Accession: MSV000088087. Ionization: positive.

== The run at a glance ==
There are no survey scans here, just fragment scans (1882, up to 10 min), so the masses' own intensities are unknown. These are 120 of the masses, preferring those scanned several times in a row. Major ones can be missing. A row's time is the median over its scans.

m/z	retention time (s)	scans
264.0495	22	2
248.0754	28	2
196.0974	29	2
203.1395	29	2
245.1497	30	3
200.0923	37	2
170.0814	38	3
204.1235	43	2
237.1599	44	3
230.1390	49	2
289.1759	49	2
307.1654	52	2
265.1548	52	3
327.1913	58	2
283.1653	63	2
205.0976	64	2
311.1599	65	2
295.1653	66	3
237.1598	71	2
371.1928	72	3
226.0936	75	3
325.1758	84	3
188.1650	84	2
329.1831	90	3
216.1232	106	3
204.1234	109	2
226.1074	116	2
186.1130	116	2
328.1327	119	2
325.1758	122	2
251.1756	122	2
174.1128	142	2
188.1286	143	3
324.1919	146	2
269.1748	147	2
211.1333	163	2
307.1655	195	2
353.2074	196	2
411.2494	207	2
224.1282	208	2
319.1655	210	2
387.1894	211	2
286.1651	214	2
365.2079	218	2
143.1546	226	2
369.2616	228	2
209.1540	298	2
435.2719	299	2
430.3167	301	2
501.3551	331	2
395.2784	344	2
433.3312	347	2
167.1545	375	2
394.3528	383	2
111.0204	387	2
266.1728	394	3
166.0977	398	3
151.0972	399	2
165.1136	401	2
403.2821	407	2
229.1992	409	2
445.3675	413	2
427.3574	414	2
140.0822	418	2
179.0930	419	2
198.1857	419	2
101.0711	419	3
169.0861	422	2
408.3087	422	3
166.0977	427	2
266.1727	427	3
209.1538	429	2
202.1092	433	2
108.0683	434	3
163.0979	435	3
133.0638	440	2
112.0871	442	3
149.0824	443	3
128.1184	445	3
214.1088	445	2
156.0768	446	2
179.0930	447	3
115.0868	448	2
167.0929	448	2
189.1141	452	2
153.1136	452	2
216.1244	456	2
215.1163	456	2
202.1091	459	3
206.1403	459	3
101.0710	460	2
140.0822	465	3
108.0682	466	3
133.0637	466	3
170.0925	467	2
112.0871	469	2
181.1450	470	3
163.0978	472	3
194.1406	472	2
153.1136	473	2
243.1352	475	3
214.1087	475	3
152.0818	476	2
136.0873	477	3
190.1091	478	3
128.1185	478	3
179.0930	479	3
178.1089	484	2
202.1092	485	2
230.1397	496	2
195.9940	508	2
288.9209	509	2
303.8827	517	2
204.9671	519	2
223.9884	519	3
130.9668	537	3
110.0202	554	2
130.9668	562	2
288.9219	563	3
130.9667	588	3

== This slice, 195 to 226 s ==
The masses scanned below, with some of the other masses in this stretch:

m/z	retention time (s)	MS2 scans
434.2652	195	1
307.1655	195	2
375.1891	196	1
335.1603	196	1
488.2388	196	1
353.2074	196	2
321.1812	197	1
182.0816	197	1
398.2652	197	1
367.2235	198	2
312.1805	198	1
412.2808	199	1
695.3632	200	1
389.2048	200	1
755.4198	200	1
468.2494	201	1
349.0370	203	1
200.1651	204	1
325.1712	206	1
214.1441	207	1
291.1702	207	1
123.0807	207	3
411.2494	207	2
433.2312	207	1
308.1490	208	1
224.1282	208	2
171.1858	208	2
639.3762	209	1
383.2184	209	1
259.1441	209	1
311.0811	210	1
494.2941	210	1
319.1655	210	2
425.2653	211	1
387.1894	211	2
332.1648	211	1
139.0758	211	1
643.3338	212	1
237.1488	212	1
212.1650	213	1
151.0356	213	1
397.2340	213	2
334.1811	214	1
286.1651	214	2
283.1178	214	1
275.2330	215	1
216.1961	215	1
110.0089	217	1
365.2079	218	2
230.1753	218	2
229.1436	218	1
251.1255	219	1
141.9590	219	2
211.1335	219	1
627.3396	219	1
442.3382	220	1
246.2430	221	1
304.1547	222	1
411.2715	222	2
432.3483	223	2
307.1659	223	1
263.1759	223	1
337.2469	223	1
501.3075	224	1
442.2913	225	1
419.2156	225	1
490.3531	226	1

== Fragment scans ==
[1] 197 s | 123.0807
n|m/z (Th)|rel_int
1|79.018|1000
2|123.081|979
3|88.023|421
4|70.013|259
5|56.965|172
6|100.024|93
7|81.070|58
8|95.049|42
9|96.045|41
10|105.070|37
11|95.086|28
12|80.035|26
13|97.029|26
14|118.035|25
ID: Likely formula C8H10O ([M+H]+, ion C8H11O+). (p = 0.99).
Peak assignments: 79.018 = C5H3O+ (C3H8 lost); 81.070 = C6H9+ (C2H2O lost); 95.049 = C6H7O+ (C2H4 lost); 123.081 = C8H11O+ (precursor)

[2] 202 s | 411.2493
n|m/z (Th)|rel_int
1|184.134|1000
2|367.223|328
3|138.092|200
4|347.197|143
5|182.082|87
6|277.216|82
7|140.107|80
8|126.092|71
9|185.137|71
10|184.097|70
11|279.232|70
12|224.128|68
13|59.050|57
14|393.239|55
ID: Precursor ion composition C21H35N2O6+; no structure assigned.
Peak assignments: 59.050 = C3H7O+; 126.092 = C7H12NO+; 138.092 = C8H12NO+; 140.107 = C8H14NO+; 182.082 = C9H12NO3+; 184.097 = C9H14NO3+; 184.134 = C10H18NO2+; 224.128 = C12H18NO3+; 277.216 = C18H29O2+; 279.232 = C18H31O2+; 347.197 = C19H27N2O4+; 367.223 = C19H31N2O5+ (C2H4O lost); 393.239 = C21H33N2O5+ (H2O lost)

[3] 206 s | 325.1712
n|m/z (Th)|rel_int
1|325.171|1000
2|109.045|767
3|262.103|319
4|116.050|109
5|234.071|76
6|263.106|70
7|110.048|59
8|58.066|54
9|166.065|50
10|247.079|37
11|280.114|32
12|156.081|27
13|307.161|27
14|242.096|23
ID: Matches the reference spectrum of Citalopram. Formula C20H21FN2O, ion [M+H]+, structure CN(C)CCCC1(c2ccc(F)cc2)OCc2cc(C#N)ccc21.
Peak assignments: 58.066 = C3H8N+ dimethyliminium; 109.045 = C7H6F+ fluorobenzyl; 116.050 = C8H6N+; 156.081 = C11H10N+; 166.065 = C12H8N+; 262.103 = C18H13FN+; 280.114 = C18H15FNO+ (C2H7N lost); 307.161 = C20H20FN2+ (H2O lost); 325.171 = C20H22FN2O+ (precursor)

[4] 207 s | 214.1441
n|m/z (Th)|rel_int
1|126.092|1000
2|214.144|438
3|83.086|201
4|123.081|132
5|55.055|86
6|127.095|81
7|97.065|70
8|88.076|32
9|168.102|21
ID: The ion is C11H20NO3+. (p = 1.00).
Peak assignments: 55.055 = C4H7+; 83.086 = C6H11+; 97.065 = C6H9O+; 123.081 = C8H11O+ (C3H9NO2 lost); 126.092 = C7H12NO+ (C4H8O2 lost); 214.144 = C11H20NO3+ (precursor)

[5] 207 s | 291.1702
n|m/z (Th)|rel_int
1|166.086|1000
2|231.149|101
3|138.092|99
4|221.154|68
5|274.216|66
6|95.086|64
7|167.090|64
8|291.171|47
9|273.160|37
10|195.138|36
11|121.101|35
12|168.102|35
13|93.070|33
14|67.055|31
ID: Likely formula C16H22N2O3 ([M+H]+, ion C16H23N2O3+). (p = 0.82).
Peak assignments: 95.086 = C7H11+; 138.092 = C8H12NO+; 166.086 = C9H12NO2+; 221.154 = C14H21O2+ (C2H2N2O lost); 231.149 = C14H19N2O+ (C2H4O2 lost); 291.171 = C16H23N2O3+ (precursor)
Ranked candidates for C16H22N2O3 [M+H]+: CCC1=C(C)C(Cc2[nH]cc(CCC(=O)O)c2C)NC1=O 0.23; CCC1=C(C)C(=O)NC1Cc1[nH]cc(CCC(=O)O)c1C 0.21; something else 0.56

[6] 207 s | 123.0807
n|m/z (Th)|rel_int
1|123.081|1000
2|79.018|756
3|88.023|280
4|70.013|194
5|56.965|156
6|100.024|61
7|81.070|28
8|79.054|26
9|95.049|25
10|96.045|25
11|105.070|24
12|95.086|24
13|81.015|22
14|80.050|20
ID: Likely formula C8H10O ([M+H]+, ion C8H11O+). (p = 0.99).
Peak assignments: 79.018 = C5H3O+ (C3H8 lost); 123.081 = C8H11O+ (precursor)

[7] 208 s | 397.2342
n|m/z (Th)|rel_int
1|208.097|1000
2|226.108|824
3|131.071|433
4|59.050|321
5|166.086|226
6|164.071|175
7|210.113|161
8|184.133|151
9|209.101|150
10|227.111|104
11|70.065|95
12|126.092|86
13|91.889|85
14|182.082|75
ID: Low-mass fragments fit 131.071 C6H11O3+, 126.092 C7H12NO+, 70.065 C4H8N+, 59.050 C3H7O+. Formula candidates: C20H33N2O6+, score 0.26.

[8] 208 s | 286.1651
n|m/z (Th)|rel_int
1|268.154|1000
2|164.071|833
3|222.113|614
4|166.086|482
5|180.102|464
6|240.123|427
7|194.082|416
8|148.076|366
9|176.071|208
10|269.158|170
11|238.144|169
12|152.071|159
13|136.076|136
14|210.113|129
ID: The ion is C14H24NO5+. (p = 0.95).
Peak assignments: 136.076 = C8H10NO+; 148.076 = C9H10NO+; 152.071 = C8H10NO2+; 166.086 = C9H12NO2+; 180.102 = C10H14NO2+; 210.113 = C11H16NO3+ (C3H8O2 lost); 222.113 = C12H16NO3+; 238.144 = C13H20NO3+ (CH4O2 lost); 240.123 = C12H18NO4+ (C2H6O lost); 268.154 = C14H22NO4+ (H2O lost)

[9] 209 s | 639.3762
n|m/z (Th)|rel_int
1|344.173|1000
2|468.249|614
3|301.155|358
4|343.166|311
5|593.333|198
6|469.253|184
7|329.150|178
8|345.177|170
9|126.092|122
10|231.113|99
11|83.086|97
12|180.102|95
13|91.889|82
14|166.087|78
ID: Best ion formula, uncertain: C35H51N4O7+. (p = 0.77).
Peak assignments: 83.086 = C6H11+; 126.092 = C7H12NO+; 166.087 = C9H12NO2+; 180.102 = C10H14NO2+; 231.113 = C13H15N2O2+; 301.155 = C17H21N2O3+; 329.150 = C18H21N2O4+; 343.166 = C19H23N2O4+; 344.173 = C19H24N2O4+•; 468.249 = C26H34N3O5+; 593.333 = C33H45N4O6+ (C2H6O lost)

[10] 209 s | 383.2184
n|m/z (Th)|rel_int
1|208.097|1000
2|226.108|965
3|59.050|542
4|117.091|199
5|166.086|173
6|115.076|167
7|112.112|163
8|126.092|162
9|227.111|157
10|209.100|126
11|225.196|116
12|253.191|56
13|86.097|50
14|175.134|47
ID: Best ion formula, uncertain: C19H31N2O6+. Another ion of the same compound would help confirm this. (p = 0.62).
Peak assignments: 59.050 = C3H7O+; 86.097 = C5H12N+; 112.112 = C7H14N+; 115.076 = C6H11O2+; 117.091 = C6H13O2+; 126.092 = C7H12NO+; 166.086 = C9H12NO2+; 175.134 = C9H19O3+; 208.097 = C11H14NO3+; 225.196 = C13H25N2O+; 226.108 = C11H16NO4+; 253.191 = C14H25N2O2+

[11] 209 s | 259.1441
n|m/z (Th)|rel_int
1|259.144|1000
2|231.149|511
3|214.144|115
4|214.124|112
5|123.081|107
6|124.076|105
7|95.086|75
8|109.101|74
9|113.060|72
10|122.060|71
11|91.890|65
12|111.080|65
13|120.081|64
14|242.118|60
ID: Best ion formula, uncertain: C15H19N2O2+. (p = 0.79).
Peak assignments: 95.086 = C7H11+; 109.101 = C8H13+; 111.080 = C7H11O+; 113.060 = C6H9O2+; 120.081 = C8H10N+; 122.060 = C7H8NO+; 123.081 = C8H11O+; 124.076 = C7H10NO+; 214.124 = C14H16NO+ (CH3NO lost); 231.149 = C14H19N2O+ (CO lost); 242.118 = C15H16NO2+ (NH3 lost); 259.144 = C15H19N2O2+ (precursor)

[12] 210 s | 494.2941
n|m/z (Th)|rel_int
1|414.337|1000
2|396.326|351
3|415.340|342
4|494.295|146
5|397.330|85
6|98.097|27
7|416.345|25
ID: Likely formula C27H43NO5S ([M+H]+, ion C27H44NO5S+). (p = 0.81).
Peak assignments: 396.326 = C27H42NO+ (H2O4S lost); 414.337 = C27H44NO2+ (SO3 lost); 494.295 = C27H44NO5S+ (precursor)

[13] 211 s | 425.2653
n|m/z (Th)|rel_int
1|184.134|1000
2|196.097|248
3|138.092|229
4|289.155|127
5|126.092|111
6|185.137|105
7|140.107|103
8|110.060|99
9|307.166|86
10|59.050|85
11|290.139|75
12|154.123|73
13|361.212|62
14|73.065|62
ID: Low-mass fragments fit 154.123 C9H16NO+, 140.107 C8H14NO+, 138.092 C8H12NO+, 126.092 C7H12NO+, 110.060 C6H8NO+, 73.065 C4H9O+, 59.050 C3H7O+. Formula candidates: C22H37N2O6+, score 0.42.

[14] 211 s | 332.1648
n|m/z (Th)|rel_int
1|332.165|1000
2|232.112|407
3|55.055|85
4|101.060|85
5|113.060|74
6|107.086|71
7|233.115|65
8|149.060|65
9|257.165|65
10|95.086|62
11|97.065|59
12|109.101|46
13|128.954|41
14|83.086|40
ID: Best ion formula, uncertain: C22H22NO2+. (p = 0.52).
Peak assignments: 55.055 = C4H7+; 83.086 = C6H11+; 95.086 = C7H11+; 97.065 = C6H9O+; 101.060 = C5H9O2+; 107.086 = C8H11+; 109.101 = C8H13+; 113.060 = C6H9O2+; 149.060 = C9H9O2+; 232.112 = C17H14N+; 332.165 = C22H22NO2+ (precursor)

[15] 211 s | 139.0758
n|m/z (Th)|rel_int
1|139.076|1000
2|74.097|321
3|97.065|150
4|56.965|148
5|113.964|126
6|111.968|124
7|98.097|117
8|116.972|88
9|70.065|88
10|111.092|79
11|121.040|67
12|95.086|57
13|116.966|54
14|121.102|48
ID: Neutral losses: C2H2O to 97.065, CO2 to 95.086. Low-mass fragments fit 97.065 C6H9O+, 95.086 C7H11+, 74.097 C4H12N+, 70.065 C4H8N+. Commonly read as 70.065 (proline immonium), though other structures fit.

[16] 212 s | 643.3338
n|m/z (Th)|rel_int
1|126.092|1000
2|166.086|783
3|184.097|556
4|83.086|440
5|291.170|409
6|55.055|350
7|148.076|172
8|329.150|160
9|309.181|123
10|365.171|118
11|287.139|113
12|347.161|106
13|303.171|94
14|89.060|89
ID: Best ion formula, uncertain: C33H47N4O9+. Another ion of the same compound would help confirm this. (p = 0.63).
Peak assignments: 55.055 = C4H7+; 83.086 = C6H11+; 126.092 = C7H12NO+; 148.076 = C9H10NO+; 166.086 = C9H12NO2+; 184.097 = C9H14NO3+; 287.139 = C16H19N2O3+; 291.170 = C16H23N2O3+; 303.171 = C17H23N2O3+; 309.181 = C16H25N2O4+; 329.150 = C18H21N2O4+; 347.161 = C18H23N2O5+; 365.171 = C18H25N2O6+

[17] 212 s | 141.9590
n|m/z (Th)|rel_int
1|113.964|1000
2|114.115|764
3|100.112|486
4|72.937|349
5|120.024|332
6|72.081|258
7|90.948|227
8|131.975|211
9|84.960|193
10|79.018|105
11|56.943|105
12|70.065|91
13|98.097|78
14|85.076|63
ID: Likely inorganic or metal-containing ion. (p = 0.80)

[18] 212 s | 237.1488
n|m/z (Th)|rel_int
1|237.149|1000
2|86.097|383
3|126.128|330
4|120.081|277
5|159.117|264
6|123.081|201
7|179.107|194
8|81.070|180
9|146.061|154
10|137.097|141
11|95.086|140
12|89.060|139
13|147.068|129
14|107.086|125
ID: Low-mass fragments fit 159.117 C12H15+, 137.097 C9H13O+, 126.128 C8H16N+, 123.081 C8H11O+, 107.086 C8H11+, 95.086 C7H11+, 89.060 C4H9O2+, 86.097 C5H12N+, 81.070 C6H9+. Commonly read as 89.060 (polyethylene glycol unit), 86.097 (leucine or isoleucine immonium), though other structures fit.

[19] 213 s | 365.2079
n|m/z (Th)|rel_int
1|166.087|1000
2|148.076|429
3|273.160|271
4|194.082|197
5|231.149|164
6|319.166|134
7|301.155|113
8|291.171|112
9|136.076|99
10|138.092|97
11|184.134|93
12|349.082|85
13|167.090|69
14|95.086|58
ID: Best ion formula, uncertain: C19H29N2O5+. (p = 0.75).
Peak assignments: 95.086 = C7H11+; 136.076 = C8H10NO+; 138.092 = C8H12NO+; 148.076 = C9H10NO+; 166.087 = C9H12NO2+; 184.134 = C10H18NO2+; 194.082 = C10H12NO3+; 231.149 = C14H19N2O+; 273.160 = C16H21N2O2+ (C3H8O3 lost); 291.171 = C16H23N2O3+ (C3H6O2 lost); 301.155 = C17H21N2O3+; 319.166 = C17H23N2O4+ (C2H6O lost)

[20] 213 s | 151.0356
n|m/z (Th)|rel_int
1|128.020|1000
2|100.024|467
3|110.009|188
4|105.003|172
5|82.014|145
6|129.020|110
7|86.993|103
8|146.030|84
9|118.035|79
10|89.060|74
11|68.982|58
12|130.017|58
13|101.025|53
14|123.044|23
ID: Likely magnesium adduct ion: MgC5H7N2O2+. (p = 0.79)

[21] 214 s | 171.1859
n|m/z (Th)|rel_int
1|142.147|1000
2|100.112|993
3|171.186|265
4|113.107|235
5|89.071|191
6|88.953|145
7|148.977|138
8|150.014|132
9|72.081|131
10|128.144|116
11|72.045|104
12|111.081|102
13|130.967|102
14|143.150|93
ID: Likely formula C10H22N2 ([M+H]+, ion C10H23N2+). (p = 0.83).
Peak assignments: 72.081 = C4H10N+ (C6H13N lost); 100.112 = C6H14N+ (C4H9N lost); 113.107 = C6H13N2+ (C4H10 lost); 128.144 = C8H18N+ (C2H5N lost); 171.186 = C10H23N2+ (precursor)

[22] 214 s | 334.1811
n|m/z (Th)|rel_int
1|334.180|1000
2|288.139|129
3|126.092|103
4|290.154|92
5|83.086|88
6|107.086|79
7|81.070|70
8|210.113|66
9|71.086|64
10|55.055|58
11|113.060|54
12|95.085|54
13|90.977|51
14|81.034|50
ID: Neutral losses: C2H6O to 288.139. Formula candidates: C22H24NO2+, score 0.70. The first would be C22H23NO2 as [M+H]+. If C22H24NO2+: assigned ions: 290.154 C20H20NO+, 288.139 C20H18NO+, 126.092 C7H12NO+, 113.060 C6H9O2+, 107.086 C8H11+, 95.085 C7H11+, 83.086 C6H11+, 81.070 C6H9+, 81.034 C5H5O+, 71.086 C5H11+, 55.055 C4H7+.

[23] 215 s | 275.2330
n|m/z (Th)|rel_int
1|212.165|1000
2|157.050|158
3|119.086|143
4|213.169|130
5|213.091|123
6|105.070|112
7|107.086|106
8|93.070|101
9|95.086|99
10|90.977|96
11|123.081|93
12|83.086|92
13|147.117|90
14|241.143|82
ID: Best ion formula, uncertain: C14H31N2O3+. This scan alone may not settle the call. (p = 0.84).
Peak assignments: 83.086 = C6H11+; 93.070 = C7H9+; 95.086 = C7H11+; 105.070 = C8H9+; 107.086 = C8H11+; 119.086 = C9H11+; 123.081 = C8H11O+; 147.117 = C11H15+; 212.165 = C12H22NO2+

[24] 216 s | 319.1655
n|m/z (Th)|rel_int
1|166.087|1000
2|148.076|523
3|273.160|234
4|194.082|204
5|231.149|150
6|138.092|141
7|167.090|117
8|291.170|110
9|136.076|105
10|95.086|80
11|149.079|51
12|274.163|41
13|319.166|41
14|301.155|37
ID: The ion is C17H23N2O4+. (p = 0.99).
Peak assignments: 95.086 = C7H11+; 136.076 = C8H10NO+; 138.092 = C8H12NO+; 148.076 = C9H10NO+; 166.087 = C9H12NO2+; 194.082 = C10H12NO3+; 231.149 = C14H19N2O+ (C3H4O3 lost); 273.160 = C16H21N2O2+ (CH2O2 lost); 291.170 = C16H23N2O3+ (CO lost); 319.166 = C17H23N2O4+ (precursor)

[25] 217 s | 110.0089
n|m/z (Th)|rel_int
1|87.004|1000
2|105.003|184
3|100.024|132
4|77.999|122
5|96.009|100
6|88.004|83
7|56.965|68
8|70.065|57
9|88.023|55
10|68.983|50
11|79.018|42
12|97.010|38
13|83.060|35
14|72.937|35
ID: Likely magnesium adduct ion: MgC3H4NO2+. (p = 0.94)

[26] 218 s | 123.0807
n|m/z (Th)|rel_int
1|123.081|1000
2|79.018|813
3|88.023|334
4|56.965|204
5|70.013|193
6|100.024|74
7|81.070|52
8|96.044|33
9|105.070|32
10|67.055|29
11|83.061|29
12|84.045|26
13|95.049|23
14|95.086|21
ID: Likely formula C8H10O ([M+H]+, ion C8H11O+). (p = 0.99).
Peak assignments: 79.018 = C5H3O+ (C3H8 lost); 81.070 = C6H9+ (C2H2O lost); 123.081 = C8H11O+ (precursor)

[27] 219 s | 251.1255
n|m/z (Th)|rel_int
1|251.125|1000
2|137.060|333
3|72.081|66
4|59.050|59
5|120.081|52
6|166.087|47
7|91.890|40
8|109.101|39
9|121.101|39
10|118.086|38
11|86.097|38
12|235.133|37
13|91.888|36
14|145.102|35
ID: Low-mass fragments fit 121.101 C9H13+, 120.081 C8H10N+, 118.086 C5H12NO2+, 109.101 C8H13+, 86.097 C5H12N+, 72.081 C4H10N+, 59.050 C3H7O+. Commonly read as 120.081 (phenylalanine immonium), though other structures fit.

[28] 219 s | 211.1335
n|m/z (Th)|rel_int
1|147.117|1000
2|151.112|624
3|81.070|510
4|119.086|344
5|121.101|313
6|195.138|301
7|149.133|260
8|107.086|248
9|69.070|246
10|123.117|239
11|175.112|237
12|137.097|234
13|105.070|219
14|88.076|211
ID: The ion is C12H19O3+. (p = 1.00).
Peak assignments: 69.070 = C5H9+; 81.070 = C6H9+; 105.070 = C8H9+; 107.086 = C8H11+; 119.086 = C9H11+ (C3H8O3 lost); 121.101 = C9H13+ (C3H6O3 lost); 123.117 = C9H15+ (C3H4O3 lost); 137.097 = C9H13O+ (C3H6O2 lost); 147.117 = C11H15+ (CH2O2 + H2O lost); 149.133 = C11H17+ (CH2O3 lost); 151.112 = C10H15O+ (C2H4O2 lost); 175.112 = C12H15O+ (2 H2O lost)

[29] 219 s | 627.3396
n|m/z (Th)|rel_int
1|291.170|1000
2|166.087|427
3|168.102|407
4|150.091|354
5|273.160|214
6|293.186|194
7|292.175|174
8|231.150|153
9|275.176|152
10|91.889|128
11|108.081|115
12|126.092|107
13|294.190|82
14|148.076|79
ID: Likely formula C33H46N4O8 ([M+H]+, ion C33H47N4O8+). This scan alone may not settle the call. (p = 0.85).
Peak assignments: 108.081 = C7H10N+; 126.092 = C7H12NO+; 148.076 = C9H10NO+; 150.091 = C9H12NO+; 166.087 = C9H12NO2+; 168.102 = C9H14NO2+; 231.150 = C14H19N2O+; 273.160 = C16H21N2O2+; 275.176 = C16H23N2O2+; 291.170 = C16H23N2O3+; 293.186 = C16H25N2O3+

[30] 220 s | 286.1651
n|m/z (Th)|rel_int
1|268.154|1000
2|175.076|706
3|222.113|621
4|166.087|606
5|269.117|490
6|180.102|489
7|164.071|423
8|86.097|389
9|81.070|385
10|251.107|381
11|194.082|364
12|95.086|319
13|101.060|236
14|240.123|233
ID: Likely formula C14H23NO5 ([M+H]+, ion C14H24NO5+). (p = 0.72).
Peak assignments: 81.070 = C6H9+; 86.097 = C5H12N+; 95.086 = C7H11+; 101.060 = C5H9O2+; 166.087 = C9H12NO2+; 175.076 = C11H11O2+; 180.102 = C10H14NO2+; 222.113 = C12H16NO3+; 240.123 = C12H18NO4+ (C2H6O lost); 268.154 = C14H22NO4+ (H2O lost)

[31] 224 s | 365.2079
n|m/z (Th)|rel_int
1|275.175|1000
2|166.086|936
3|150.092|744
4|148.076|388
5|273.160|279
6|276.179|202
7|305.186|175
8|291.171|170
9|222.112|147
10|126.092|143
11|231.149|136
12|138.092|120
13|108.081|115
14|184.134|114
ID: Best ion formula, uncertain: C19H29N2O5+. (p = 0.59).
Peak assignments: 108.081 = C7H10N+; 126.092 = C7H12NO+; 138.092 = C8H12NO+; 148.076 = C9H10NO+; 150.092 = C9H12NO+; 166.086 = C9H12NO2+; 184.134 = C10H18NO2+; 222.112 = C12H16NO3+; 231.149 = C14H19N2O+; 273.160 = C16H21N2O2+ (C3H8O3 lost); 275.175 = C16H23N2O2+ (C3H6O3 lost); 291.171 = C16H23N2O3+ (C3H6O2 lost); 305.186 = C17H25N2O3+ (C2H4O2 lost)

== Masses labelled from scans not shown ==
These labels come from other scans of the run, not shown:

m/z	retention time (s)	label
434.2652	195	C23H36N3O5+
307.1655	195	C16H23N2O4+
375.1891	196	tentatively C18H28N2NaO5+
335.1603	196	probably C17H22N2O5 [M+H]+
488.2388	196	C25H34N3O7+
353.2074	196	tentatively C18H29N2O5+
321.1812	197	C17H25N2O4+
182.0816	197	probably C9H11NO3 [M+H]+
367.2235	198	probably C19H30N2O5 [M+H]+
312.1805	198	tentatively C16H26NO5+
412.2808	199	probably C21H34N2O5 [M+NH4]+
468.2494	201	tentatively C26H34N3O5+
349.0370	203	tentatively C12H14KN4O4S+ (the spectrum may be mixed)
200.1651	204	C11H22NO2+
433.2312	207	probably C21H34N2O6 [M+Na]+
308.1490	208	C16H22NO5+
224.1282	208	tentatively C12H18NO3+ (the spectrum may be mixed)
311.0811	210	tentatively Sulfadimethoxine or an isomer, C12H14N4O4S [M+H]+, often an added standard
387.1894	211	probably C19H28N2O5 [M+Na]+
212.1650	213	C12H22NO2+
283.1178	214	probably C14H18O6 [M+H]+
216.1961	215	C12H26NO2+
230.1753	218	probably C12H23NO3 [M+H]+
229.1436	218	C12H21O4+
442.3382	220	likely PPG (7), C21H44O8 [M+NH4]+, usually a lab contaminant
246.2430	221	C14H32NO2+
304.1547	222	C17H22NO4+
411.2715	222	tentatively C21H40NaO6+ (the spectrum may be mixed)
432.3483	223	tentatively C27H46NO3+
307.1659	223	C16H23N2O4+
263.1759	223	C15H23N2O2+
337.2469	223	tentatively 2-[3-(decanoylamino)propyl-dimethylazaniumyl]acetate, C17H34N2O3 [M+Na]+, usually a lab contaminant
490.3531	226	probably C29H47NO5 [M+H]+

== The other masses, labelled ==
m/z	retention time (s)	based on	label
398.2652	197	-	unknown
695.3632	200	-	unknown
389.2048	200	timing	probably [M+Na]+ of the molecule that gives 367.2235 (C19H30N2O5)
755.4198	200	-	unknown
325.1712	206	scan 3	putatively Citalopram, C20H21FN2O [M+H]+
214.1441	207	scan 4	C11H20NO3+
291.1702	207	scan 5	probably C16H22N2O3 [M+H]+
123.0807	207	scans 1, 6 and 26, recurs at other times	probably C8H10O [M+H]+ (perhaps background, or a peak's tail)
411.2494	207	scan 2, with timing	probably [M+H]+ of the molecule that gives 433.2312 (C21H34N2O6)
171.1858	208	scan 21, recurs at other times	probably C10H22N2 [M+H]+ (perhaps background, or a peak's tail)
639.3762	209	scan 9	tentatively C35H51N4O7+
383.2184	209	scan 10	tentatively C19H31N2O6+
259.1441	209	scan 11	tentatively C15H19N2O2+
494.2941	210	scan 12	probably C27H43NO5S [M+H]+
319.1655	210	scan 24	C17H23N2O4+
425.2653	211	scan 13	unknown
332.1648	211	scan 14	tentatively C22H22NO2+
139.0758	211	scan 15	unknown
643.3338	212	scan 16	tentatively C33H47N4O9+
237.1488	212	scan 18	unknown
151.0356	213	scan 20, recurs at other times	probably a magnesium adduct ion (perhaps background, or a peak's tail)
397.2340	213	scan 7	unknown
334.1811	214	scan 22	unknown
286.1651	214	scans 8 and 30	probably C14H23NO5 [M+H]+
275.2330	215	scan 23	tentatively C14H31N2O3+
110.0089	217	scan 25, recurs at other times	probably a magnesium adduct ion (perhaps background, or a peak's tail)
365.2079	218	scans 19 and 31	tentatively C19H29N2O5+
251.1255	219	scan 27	unknown
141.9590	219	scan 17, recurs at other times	probably an inorganic or metal-containing ion (perhaps background, or a peak's tail)
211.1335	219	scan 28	C12H19O3+
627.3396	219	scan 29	probably C33H46N4O8 [M+H]+
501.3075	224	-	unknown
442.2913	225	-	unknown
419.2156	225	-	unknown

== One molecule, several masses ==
- At 198 s, 2 masses probably come from one molecule, C19H30N2O5: 367.2235 [M+H]+ and 389.2048 [M+Na]+.
- At 207 s, 2 masses probably come from one molecule, C21H34N2O6: 433.2312 [M+Na]+ and 411.2494 [M+H]+.